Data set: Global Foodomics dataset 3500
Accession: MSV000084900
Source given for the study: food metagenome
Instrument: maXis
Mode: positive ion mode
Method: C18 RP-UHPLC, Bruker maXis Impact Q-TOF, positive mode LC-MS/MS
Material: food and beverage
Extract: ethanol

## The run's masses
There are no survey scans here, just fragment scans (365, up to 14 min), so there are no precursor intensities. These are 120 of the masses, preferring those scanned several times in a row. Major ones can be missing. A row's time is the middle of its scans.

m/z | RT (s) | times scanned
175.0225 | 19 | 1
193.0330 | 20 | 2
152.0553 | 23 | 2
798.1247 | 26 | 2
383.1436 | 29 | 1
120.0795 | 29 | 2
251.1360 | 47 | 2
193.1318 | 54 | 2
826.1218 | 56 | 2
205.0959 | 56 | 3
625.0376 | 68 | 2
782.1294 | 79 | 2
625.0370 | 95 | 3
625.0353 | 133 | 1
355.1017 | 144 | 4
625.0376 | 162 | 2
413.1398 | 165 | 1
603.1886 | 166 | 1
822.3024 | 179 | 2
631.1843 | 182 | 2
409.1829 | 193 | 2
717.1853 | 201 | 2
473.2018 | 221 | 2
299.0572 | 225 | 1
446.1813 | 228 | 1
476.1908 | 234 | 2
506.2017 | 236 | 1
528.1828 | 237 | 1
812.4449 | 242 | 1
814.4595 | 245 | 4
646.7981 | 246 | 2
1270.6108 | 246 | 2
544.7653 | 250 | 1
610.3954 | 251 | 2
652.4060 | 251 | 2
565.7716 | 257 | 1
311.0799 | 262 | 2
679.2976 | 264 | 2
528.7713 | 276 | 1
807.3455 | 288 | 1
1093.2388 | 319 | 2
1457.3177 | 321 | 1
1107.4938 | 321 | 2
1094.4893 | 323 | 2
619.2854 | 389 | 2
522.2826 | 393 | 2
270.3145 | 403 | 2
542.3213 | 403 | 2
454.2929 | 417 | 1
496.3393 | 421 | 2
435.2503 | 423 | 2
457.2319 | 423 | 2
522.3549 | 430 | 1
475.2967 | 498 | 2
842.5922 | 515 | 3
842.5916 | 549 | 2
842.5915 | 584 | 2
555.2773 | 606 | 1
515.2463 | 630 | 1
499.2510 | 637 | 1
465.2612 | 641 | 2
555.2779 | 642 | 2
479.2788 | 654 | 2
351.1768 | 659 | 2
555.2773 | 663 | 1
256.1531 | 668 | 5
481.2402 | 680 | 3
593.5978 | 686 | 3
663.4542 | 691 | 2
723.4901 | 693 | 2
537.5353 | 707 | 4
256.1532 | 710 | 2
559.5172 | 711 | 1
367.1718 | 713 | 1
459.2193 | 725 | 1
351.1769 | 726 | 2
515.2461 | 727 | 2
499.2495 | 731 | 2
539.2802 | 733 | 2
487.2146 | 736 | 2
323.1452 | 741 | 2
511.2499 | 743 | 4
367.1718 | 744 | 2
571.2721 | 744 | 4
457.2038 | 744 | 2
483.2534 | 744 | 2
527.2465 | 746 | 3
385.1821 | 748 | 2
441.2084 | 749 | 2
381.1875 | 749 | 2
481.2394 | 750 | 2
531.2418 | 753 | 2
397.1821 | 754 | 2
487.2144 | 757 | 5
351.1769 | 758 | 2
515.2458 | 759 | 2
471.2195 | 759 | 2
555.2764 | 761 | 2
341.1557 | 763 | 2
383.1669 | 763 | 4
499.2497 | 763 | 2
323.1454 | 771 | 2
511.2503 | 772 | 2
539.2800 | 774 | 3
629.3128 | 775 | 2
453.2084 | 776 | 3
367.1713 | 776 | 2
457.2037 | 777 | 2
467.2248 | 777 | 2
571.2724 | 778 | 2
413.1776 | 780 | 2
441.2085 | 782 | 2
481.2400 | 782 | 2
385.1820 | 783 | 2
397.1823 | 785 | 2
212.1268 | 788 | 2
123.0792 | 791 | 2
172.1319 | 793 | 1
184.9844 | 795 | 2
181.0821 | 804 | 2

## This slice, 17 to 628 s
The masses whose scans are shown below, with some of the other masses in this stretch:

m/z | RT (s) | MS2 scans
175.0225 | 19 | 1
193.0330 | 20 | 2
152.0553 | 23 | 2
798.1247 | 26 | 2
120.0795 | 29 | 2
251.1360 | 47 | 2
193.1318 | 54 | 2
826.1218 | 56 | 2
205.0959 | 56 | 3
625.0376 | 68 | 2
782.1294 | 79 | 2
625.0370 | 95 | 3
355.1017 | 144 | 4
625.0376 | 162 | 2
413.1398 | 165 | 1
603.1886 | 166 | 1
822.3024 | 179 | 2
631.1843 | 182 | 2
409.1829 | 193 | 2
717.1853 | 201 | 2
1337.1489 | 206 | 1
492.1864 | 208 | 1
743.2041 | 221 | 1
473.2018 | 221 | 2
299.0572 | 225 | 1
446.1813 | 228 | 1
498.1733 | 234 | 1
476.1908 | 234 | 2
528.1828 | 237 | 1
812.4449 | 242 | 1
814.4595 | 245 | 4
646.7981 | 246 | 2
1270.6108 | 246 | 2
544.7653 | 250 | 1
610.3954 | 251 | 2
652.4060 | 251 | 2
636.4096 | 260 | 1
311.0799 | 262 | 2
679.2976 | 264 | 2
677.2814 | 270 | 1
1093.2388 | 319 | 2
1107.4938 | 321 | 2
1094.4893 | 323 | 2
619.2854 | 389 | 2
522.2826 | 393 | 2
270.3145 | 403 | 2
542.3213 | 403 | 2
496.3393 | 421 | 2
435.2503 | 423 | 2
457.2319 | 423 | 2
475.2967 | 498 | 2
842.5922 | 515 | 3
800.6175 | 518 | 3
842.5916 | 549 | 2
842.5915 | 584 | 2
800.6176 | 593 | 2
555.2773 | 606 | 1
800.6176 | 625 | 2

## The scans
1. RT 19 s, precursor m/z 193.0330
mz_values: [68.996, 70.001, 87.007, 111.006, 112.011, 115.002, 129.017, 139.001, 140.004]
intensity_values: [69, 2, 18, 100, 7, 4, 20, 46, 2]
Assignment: Putatively Citric acid (C6H8O7, [M+H]+): O=C(O)C(O)(CC(=O)O)CC(=O)O. Compound class: Organic acids and derivatives / Carboxylic acids and derivatives.
Fragment ions:
129.017 C5H5O4+
115.002 C4H3O4+
111.006 C5H3O3+
87.007 C3H3O3+
68.996 C3HO2+

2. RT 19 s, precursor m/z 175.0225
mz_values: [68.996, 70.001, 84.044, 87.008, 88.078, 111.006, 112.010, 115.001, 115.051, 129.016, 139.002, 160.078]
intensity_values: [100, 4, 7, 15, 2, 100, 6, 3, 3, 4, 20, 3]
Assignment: Elutes with scan 1, and the two masses fit one molecule, C6H8O7, as [M+H]+ there and [M+H-H2O]+ here. So this ion is probably C6H7O6+.
Fragment ions:
111.006 C5H3O3+
87.008 C3H3O3+
68.996 C3HO2+

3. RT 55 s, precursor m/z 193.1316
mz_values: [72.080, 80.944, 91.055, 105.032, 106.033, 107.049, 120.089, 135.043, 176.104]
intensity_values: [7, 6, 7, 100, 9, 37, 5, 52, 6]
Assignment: Likely formula C11H16N2O ([M+H]+, ion C11H17N2O+). (p = 0.92).
Fragment ions:
176.104 C11H14NO+
107.049 C7H7O+
105.032 C7H5O+
72.080 C4H10N+
Candidates for C11H16N2O [M+H]+, with the chance of each:
Aminobutyl benzamide, NCCCCNC(=O)c1ccccc1: 0.27
not listed: 0.73

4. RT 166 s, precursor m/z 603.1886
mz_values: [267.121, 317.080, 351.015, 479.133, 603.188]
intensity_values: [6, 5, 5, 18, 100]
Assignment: Best ion formula, uncertain: C24H36NaO16+. (p = 0.90).
Fragment ions:
603.188 precursor
267.121 C14H19O5+
Candidates for C24H36O16 [M+Na]+, with the chance of each:
COc1ccc(OC2OC(CO)C(OC3OC(COC4OCC(O)C(O)C4O)C(O)C(O)C3O)C(O)C2O)cc1: 0.09
COc1ccc(OC2OC(COC3OC(CO)C(O)C(OC4OCC(O)C(O)C4O)C3O)C(O)C(O)C2O)cc1 (in silico): 0.06
not listed: 0.85

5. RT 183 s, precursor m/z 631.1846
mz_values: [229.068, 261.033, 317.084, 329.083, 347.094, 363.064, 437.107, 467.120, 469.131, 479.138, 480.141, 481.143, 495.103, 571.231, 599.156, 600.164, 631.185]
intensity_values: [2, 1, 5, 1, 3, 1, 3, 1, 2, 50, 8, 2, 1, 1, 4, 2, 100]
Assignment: Likely formula C25H36O17 ([M+Na]+, ion C25H36NaO17+). (p = 0.95).
Fragment ions:
631.185 precursor
599.156 C24H32NaO16+
437.107 C13H25O16+

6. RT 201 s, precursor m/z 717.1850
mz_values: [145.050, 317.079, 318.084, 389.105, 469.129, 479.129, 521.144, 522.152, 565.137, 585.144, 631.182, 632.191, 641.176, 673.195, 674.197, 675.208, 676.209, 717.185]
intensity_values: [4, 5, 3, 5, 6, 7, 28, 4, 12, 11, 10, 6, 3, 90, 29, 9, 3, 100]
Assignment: Likely formula C28H38O20 ([M+Na]+, ion C28H38NaO20+). (p = 0.96).
Fragment ions:
717.185 precursor
673.195 C27H38NaO18+
585.144 C25H29O16+
145.050 C6H9O4+

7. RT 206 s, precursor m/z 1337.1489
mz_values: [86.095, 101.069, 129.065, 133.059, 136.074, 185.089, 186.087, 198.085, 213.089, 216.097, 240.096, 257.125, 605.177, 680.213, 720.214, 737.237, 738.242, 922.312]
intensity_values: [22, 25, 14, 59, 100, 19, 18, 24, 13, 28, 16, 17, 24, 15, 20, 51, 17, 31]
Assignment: By mass alone: 101.069 C4H9N2O+, 86.095 C5H12N+. Commonly read as 86.095 (leucine or isoleucine immonium), though other structures fit. No formula scored well. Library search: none.

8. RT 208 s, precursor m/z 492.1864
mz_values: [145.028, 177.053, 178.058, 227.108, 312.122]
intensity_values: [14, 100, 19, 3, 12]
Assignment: Likely formula C24H29NO10 ([M+H]+, ion C24H30NO10+). (p = 0.99).
Fragment ions:
312.122 C18H18NO4+
177.053 C10H9O3+
145.028 C9H5O2+

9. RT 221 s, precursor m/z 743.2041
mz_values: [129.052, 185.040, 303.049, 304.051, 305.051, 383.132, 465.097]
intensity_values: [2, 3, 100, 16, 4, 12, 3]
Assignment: Ion formula C32H39O20+; adduct and structure open. (p = 1.00). Likely class: Flavonoids.
Fragment ions:
383.132 C18H23O9+
303.049 C15H11O7+

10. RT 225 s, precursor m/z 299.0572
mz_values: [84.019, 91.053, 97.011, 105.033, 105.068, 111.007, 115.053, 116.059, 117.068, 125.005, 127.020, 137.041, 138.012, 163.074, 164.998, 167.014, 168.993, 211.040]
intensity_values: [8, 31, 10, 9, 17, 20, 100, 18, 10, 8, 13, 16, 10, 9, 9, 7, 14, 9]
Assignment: Ranked ion formulas (unconfirmed): C13H15O6S+ 0.66. If right, neutral C13H14O6S, [M+H]+. If C13H15O6S+: assigned ions: 211.040 C10H11O3S+, 168.993 C7H5O3S+, 167.014 C8H7O2S+, 164.998 C8H5O2S+, 163.074 C10H11O2+, 137.041 C8H9S+, 127.020 C6H7OS+, 117.068 C9H9+, 115.053 C9H7+, 111.007 C5H3O3+, 105.068 C8H9+, 105.033 C7H5O+, 91.053 C7H7+. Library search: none.

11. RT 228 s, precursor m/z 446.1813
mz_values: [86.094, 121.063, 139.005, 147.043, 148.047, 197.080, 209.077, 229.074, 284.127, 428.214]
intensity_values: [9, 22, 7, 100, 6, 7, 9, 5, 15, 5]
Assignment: [M+H]+ of C23H27NO8; a weak lead is O=C(C=Cc1ccc(OC2OC(CO)C(O)C(O)C2O)cc1)NCCc1ccc(O)cc1 or something close to it. (p = 0.52). Likely class: Organooxygen compounds.
Fragment ions:
284.127 C17H18NO3+
197.080 C10H13O4+
147.043 C9H7O2+
121.063 C8H9O+
86.094 C5H12N+

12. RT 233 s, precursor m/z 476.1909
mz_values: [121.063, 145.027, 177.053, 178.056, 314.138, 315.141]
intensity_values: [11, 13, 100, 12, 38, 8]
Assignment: Likely formula C24H29NO9 ([M+H]+, ion C24H30NO9+). (p = 0.99). Likely class: Organooxygen compounds.
Fragment ions:
314.138 C18H20NO4+
177.053 C10H9O3+
145.027 C9H5O2+
121.063 C8H9O+
Candidates for C24H29NO9 [M+H]+, with the chance of each:
COc1cc(C=CC(=O)NCCc2ccc(O)cc2)ccc1OC1OC(CO)C(O)C(O)C1O: 0.47
N-feruloyl tyramine-4-O-glucoside, COc1cc(C=CC(=O)NCCc2ccc(OC3OC(CO)C(O)C(O)C3O)cc2)ccc1O: 0.30
not listed: 0.23

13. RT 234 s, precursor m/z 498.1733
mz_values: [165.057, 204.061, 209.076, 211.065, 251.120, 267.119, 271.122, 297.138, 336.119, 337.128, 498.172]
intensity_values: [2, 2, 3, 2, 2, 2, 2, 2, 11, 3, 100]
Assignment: Comes out with scan 12, and together they fit one molecule, C24H29NO9, as [M+H]+ there and [M+Na]+ here. The ion is then C24H29NNaO9+.
Fragment ions:
498.172 precursor
251.120 C12H20NaO4+

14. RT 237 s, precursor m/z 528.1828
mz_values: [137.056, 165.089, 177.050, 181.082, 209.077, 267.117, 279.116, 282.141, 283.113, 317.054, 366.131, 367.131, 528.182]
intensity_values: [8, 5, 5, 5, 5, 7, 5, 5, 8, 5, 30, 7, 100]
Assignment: Likely formula C25H31NO10 ([M+Na]+, ion C25H31NNaO10+). This ion alone may not settle the call. (p = 0.90).
Fragment ions:
528.182 precursor
177.050 C8H10NaO3+
165.089 C10H13O2+

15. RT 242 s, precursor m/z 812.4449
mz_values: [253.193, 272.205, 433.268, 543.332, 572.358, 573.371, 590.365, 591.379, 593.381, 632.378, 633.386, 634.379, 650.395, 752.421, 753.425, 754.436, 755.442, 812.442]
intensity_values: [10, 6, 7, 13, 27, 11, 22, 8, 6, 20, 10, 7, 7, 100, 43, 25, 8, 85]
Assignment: Mass differences fit C2H4O2 to 752.421, C6H12O6 to 632.378. No formula scored well. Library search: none.

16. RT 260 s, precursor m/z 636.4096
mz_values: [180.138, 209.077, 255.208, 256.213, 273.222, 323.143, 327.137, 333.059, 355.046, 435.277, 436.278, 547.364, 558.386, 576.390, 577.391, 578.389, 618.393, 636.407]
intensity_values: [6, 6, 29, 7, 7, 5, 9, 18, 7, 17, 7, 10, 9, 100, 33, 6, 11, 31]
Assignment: Likely formula C35H57NO9 ([M+H]+, ion C35H58NO9+). (p = 0.87). Likely class: Steroids and steroid derivatives. A better scan would help confirm this.
Fragment ions:
636.407 precursor
618.393 C35H56NO8+
333.059 C16H13O8+
255.208 C19H27+
180.138 C11H18NO+
Candidates for C35H57NO9 [M+H]+, with the chance of each:
CC(=O)OC1CC(C)CNC12OC1CC3C4CCC5CC(OC6OC(CO)C(O)C(O)C6O)CCC5(C)C4CCC3(C)C1C2C (in silico): 0.15
not listed: 0.85

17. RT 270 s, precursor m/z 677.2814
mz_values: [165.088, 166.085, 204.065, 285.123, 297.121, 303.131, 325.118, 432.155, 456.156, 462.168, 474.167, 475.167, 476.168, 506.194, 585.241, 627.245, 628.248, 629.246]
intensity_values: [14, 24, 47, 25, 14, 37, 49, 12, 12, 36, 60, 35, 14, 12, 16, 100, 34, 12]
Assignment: Likely formula C35H40N4O10 ([M+H]+, ion C35H41N4O10+). (p = 0.96).
Fragment ions:
627.245 C34H35N4O8+
585.241 C30H37N2O10+
474.167 C24H28NO9+
462.168 C23H28NO9+
303.131 C16H19N2O4+
297.121 C17H17N2O3+
204.065 C11H10NO3+
166.085 C9H12NO2+
Candidates for C35H40N4O10 [M+H]+, with the chance of each:
Ep-PxB-3, COC(=O)C1C(=O)c2c([nH]c(Cc3[nH]c(C=O)c(C)c3CCO)c2C)C1c1[nH]c(C=C2NC(=O)C(C(O)CO)=C2C)c(C)c1CCC(=O)O (in silico): 0.11
not listed: 0.89

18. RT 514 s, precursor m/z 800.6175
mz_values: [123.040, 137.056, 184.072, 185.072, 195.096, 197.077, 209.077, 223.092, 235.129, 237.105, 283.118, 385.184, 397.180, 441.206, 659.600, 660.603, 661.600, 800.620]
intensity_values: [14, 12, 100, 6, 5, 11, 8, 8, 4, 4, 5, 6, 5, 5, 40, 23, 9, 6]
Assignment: Best ion formula, uncertain: C45H87NO8P+. A better scan would help confirm this. (p = 0.74).
Fragment ions:
659.600 C40H84O4P+
197.077 C10H13O4+

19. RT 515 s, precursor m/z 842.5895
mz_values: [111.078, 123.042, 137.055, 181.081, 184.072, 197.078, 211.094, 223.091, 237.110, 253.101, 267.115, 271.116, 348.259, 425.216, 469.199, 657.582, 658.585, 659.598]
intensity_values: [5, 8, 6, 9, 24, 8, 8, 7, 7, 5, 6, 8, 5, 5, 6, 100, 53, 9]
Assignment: Level 3: PS 40:3 | C46H84NO10P | [M+H]+.
Fragment ions:
348.259 C18H39NO3P+
271.116 C13H19O6+
267.115 C21H15+
253.101 C20H13+
211.094 C11H15O4+
197.078 C10H13O4+
111.078 C7H11O+

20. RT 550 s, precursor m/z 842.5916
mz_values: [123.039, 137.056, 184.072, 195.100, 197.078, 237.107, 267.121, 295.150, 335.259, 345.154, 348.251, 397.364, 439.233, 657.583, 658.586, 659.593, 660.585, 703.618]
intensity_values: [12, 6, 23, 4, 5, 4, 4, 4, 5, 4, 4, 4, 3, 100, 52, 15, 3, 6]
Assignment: Lipid: PS 40:3 (C46H84NO10P, [M+H]+). Only the total of carbons and double bonds is known.
Fragment ions:
703.618 C45H83O5+
659.593 C43H79O4+
197.078 C10H13O4+

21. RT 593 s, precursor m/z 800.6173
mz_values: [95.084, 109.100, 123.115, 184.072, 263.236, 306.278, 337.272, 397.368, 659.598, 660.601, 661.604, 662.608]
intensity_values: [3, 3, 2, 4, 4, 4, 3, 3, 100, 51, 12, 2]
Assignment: [M+H]+ of PE 40:2, C45H86NO8P (rule-based lipid annotation). Sum composition; the individual chains are not resolved.
Fragment ions:
306.278 C20H36NO+
263.236 C18H31O+

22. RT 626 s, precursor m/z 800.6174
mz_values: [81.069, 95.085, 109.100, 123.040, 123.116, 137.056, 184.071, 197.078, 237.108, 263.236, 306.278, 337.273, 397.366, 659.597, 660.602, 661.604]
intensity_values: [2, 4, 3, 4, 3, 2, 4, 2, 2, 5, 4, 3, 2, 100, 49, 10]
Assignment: PE 40:2, C45H86NO8P, [M+H]+; phosphatidylethanolamine by its class-specific fragments.
Fragment ions:
263.236 C18H31O+

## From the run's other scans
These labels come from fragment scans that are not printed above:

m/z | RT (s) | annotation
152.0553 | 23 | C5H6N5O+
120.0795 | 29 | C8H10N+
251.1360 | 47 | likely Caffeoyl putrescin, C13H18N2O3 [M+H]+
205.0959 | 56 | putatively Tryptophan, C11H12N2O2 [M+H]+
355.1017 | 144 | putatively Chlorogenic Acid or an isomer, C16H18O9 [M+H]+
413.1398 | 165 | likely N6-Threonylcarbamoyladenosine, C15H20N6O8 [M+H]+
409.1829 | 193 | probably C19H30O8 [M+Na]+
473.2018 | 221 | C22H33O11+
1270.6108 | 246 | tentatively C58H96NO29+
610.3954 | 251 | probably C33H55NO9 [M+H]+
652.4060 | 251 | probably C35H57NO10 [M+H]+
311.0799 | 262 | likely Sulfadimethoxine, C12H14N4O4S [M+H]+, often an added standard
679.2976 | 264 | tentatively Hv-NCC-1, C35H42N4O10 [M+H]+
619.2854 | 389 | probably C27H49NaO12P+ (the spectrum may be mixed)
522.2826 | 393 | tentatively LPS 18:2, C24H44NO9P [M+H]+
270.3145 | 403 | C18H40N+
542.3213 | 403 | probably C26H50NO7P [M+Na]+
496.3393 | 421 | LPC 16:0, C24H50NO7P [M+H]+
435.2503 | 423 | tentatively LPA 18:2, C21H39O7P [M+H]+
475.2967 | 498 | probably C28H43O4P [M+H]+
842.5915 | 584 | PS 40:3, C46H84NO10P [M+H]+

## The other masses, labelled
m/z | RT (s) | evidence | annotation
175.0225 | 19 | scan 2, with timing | probably [M+H-H2O]+ of the molecule that gives 193.0330 (putatively Citric acid)
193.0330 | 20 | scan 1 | putatively Citric acid, C6H8O7 [M+H]+
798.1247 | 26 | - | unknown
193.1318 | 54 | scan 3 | probably C11H16N2O [M+H]+
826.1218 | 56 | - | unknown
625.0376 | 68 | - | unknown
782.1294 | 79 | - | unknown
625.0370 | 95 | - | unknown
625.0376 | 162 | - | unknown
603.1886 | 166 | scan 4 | tentatively C24H36NaO16+
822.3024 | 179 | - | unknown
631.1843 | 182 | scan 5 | probably C25H36O17 [M+Na]+
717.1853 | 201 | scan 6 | probably C28H38O20 [M+Na]+
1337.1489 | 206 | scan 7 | unknown
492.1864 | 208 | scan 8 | probably C24H29NO10 [M+H]+
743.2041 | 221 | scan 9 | C32H39O20+
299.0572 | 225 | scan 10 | unknown
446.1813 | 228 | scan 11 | tentatively O=C(C=Cc1ccc(OC2OC(CO)C(O)C(O)C2O)cc1)NCCc1ccc(O)cc1 or an isomer, C23H27NO8 [M+H]+
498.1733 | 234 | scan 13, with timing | probably [M+Na]+ of the molecule that gives 476.1908 (C24H29NO9)
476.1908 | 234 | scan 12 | probably C24H29NO9 [M+H]+
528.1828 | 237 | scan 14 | probably C25H31NO10 [M+Na]+
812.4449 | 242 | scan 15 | unknown
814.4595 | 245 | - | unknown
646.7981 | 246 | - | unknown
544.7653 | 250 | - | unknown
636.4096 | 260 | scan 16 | probably C35H57NO9 [M+H]+
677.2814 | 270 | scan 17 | probably C35H40N4O10 [M+H]+
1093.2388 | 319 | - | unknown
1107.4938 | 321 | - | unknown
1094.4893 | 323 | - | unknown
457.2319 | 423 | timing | probably [M+Na]+ of the molecule that gives 435.2503 (tentatively LPA 18:2)
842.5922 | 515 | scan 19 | PS 40:3, C46H84NO10P [M+H]+
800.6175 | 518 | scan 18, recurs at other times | tentatively C45H87NO8P+ (perhaps background, or a peak's tail)
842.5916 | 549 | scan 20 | PS 40:3, C46H84NO10P [M+H]+
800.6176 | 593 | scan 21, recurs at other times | PE 40:2, C45H86NO8P [M+H]+ (perhaps background, or a peak's tail)
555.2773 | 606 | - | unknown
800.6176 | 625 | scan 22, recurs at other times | PE 40:2, C45H86NO8P [M+H]+ (perhaps background, or a peak's tail)

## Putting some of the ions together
- At 20 s, 2 masses probably come from one molecule, putatively Citric acid (C6H8O7): 193.0330 [M+H]+ and 175.0225 [M+H-H2O]+.
- At 234 s, 2 masses probably come from one molecule, C24H29NO9: 476.1908 [M+H]+ and 498.1733 [M+Na]+.
- At 423 s, 2 masses probably come from one molecule, tentatively LPA 18:2 (C21H39O7P): 435.2503 [M+H]+ and 457.2319 [M+Na]+.